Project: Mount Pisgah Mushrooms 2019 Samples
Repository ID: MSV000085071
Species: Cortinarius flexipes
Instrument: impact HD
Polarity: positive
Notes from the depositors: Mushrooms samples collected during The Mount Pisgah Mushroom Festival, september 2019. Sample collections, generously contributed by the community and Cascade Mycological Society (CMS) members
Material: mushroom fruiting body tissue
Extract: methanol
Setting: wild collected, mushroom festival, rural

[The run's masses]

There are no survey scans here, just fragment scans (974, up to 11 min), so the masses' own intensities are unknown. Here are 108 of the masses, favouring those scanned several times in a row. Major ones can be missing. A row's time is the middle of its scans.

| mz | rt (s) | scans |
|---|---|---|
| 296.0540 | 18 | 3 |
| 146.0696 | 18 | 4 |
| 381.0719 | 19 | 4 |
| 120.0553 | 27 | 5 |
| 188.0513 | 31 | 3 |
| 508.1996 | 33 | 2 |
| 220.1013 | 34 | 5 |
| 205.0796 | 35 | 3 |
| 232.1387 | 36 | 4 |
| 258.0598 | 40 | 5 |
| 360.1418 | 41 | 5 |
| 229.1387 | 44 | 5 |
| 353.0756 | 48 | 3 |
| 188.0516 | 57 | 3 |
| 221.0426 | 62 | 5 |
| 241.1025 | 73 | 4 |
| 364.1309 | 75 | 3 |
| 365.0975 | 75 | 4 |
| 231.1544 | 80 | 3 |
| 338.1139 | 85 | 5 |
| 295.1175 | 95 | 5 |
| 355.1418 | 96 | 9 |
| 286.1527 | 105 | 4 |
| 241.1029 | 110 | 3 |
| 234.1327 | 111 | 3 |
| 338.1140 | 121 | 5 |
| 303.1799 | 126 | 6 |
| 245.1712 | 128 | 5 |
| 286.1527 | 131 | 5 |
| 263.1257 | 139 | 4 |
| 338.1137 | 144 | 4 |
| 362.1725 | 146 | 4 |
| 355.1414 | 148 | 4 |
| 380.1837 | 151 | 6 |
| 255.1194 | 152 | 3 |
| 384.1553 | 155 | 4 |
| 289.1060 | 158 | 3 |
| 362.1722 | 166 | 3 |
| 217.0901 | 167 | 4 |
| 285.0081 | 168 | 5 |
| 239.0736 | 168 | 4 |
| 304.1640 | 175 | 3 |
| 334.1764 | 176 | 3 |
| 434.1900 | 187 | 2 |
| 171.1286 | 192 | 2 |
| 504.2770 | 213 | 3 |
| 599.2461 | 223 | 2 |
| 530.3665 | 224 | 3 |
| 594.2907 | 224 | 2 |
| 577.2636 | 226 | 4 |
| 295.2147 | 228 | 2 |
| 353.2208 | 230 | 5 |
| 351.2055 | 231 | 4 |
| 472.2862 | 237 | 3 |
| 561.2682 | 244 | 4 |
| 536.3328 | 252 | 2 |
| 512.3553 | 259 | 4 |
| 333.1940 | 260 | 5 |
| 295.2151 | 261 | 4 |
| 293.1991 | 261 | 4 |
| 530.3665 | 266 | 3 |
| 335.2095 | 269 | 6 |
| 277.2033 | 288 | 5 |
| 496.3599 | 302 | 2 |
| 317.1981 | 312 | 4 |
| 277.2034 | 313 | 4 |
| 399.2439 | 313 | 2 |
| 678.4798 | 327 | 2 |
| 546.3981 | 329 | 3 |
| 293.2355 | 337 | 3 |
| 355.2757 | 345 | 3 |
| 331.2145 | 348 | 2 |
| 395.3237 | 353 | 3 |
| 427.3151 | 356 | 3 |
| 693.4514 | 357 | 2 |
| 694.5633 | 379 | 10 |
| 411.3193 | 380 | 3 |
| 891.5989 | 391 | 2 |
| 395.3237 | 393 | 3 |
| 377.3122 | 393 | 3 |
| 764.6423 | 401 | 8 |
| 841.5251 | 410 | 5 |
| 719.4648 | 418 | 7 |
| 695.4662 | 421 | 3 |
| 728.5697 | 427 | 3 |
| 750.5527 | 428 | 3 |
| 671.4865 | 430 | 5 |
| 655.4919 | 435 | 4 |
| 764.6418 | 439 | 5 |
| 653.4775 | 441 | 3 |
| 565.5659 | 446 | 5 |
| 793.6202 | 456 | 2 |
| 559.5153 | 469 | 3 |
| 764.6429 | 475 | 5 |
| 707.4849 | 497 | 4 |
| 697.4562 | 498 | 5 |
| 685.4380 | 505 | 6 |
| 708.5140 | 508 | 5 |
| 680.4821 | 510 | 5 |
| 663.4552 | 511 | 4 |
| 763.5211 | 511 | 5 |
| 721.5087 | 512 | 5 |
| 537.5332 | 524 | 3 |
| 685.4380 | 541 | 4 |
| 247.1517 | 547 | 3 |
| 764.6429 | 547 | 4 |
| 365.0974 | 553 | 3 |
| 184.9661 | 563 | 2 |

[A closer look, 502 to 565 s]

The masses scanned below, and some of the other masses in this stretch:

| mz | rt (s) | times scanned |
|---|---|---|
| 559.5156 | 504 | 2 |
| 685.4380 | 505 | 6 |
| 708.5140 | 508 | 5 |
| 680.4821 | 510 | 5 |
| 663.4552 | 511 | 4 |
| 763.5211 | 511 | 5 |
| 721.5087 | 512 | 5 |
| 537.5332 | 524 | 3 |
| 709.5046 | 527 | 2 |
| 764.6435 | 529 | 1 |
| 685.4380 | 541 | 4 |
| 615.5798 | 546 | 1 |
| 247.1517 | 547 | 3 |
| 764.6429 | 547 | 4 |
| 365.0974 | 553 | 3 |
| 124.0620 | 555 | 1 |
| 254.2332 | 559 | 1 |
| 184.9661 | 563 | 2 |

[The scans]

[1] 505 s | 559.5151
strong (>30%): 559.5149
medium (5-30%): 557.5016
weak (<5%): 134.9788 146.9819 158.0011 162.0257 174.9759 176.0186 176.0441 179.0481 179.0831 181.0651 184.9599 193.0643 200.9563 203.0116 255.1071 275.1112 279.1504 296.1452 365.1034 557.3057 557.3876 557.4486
Likely inorganic or metal-containing ion. A better scan would help confirm this. (p = 0.76)

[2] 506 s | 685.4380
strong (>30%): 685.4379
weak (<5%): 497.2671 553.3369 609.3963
Tentative composition C42H63NaO4P+. Another ion of the same compound would help confirm this.

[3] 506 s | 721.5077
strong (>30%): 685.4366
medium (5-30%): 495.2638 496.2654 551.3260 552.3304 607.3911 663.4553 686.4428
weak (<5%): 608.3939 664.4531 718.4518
Tentative composition C44H70N2O4P+. Another ion of the same compound would help confirm this. Some main peaks are unassigned, so the spectrum may be mixed.

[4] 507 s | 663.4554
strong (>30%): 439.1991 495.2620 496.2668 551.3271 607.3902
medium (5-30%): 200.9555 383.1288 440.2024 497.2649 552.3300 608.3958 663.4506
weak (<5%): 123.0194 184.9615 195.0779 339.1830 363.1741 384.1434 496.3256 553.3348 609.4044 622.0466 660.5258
Tentative composition C42H64O4P+. Another ion of the same compound would help confirm this.

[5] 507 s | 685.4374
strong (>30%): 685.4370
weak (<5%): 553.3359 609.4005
Tentative composition C42H63NaO4P+. Another ion of the same compound would help confirm this.

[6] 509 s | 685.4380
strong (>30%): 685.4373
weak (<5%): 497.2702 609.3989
Tentative composition C42H63NaO4P+. Another ion of the same compound would help confirm this.

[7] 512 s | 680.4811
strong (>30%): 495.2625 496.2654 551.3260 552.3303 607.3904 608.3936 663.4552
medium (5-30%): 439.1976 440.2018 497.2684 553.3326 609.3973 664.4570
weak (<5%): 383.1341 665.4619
Tentative composition C42H67NO4P+.

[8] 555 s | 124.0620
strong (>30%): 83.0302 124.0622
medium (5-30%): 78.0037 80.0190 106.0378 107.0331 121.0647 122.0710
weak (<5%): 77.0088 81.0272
Formula: undetermined. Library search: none.

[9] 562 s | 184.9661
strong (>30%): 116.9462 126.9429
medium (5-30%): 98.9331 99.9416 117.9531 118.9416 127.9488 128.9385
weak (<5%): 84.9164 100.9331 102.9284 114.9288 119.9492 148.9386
Likely inorganic or metal-containing ion. (p = 0.80)

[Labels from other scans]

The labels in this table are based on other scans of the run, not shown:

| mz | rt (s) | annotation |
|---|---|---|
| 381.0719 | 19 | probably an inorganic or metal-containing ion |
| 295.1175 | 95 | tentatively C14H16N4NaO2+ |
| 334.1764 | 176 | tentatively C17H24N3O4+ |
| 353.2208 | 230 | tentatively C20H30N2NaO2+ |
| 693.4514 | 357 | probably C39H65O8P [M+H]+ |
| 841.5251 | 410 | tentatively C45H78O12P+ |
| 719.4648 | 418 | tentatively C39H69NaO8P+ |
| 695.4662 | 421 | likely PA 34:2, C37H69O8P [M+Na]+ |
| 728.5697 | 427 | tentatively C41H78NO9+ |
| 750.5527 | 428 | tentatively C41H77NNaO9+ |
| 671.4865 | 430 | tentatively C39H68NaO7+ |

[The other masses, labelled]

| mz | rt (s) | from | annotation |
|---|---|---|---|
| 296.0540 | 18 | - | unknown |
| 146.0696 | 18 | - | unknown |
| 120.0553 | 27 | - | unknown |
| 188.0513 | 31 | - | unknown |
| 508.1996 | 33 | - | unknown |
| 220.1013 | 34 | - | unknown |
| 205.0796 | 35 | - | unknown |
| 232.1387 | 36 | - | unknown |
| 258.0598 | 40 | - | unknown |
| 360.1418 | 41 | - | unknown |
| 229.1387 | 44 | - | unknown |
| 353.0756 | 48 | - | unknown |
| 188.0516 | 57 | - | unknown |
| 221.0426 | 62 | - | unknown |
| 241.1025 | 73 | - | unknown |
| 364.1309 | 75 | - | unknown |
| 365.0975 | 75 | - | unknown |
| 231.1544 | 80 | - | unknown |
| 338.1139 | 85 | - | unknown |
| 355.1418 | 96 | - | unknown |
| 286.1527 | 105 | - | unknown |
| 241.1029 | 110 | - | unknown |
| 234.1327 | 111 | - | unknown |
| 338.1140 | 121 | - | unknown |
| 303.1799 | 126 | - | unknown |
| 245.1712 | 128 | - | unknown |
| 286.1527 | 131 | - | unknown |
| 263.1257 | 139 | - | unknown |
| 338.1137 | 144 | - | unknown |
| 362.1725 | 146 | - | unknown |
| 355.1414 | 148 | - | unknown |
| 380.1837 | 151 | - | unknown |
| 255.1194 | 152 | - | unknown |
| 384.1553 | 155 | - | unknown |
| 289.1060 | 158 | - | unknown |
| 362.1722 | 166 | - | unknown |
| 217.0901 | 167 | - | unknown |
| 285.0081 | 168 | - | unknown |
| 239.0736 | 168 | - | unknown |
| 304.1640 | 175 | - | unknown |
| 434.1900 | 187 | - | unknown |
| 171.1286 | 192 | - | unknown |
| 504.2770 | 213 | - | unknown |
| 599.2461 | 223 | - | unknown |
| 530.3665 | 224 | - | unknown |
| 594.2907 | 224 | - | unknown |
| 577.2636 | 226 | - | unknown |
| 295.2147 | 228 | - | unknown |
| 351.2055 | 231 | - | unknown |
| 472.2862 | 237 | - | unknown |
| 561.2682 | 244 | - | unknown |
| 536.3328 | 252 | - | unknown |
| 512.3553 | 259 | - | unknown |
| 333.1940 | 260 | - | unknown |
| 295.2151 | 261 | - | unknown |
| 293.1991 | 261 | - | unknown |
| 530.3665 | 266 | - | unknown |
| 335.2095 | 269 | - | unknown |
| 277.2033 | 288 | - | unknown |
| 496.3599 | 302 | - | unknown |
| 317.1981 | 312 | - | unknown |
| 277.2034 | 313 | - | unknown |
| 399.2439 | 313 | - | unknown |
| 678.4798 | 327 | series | probably a PEG-type polymer or detergent, in a series with steps of C2H4O |
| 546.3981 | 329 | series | probably a PEG-type polymer or detergent, in a series with steps of C2H4O |
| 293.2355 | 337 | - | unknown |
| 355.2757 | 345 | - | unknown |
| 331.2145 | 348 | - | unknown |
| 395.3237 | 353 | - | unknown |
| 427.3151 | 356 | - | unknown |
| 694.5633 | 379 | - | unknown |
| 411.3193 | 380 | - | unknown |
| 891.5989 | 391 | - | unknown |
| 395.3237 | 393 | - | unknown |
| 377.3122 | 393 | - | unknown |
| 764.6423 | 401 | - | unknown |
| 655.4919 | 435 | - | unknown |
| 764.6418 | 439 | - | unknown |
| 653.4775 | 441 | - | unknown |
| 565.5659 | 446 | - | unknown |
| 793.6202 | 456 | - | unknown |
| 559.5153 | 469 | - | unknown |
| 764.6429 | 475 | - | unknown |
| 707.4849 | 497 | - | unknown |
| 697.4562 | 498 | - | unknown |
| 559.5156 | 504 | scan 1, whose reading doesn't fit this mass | unknown |
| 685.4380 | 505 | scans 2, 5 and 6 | tentatively C42H63NaO4P+ |
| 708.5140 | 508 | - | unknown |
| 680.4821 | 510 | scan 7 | tentatively C42H67NO4P+ |
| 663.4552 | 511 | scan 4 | tentatively C42H64O4P+ |
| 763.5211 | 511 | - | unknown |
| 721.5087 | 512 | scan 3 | tentatively C44H70N2O4P+ (the spectrum may be mixed) |
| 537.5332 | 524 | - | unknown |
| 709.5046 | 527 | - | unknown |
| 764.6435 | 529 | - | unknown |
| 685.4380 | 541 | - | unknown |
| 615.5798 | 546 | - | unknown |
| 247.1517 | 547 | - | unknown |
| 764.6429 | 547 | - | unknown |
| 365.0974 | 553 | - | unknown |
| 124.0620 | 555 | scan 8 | unknown |
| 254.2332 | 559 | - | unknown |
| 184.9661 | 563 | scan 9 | probably an inorganic or metal-containing ion |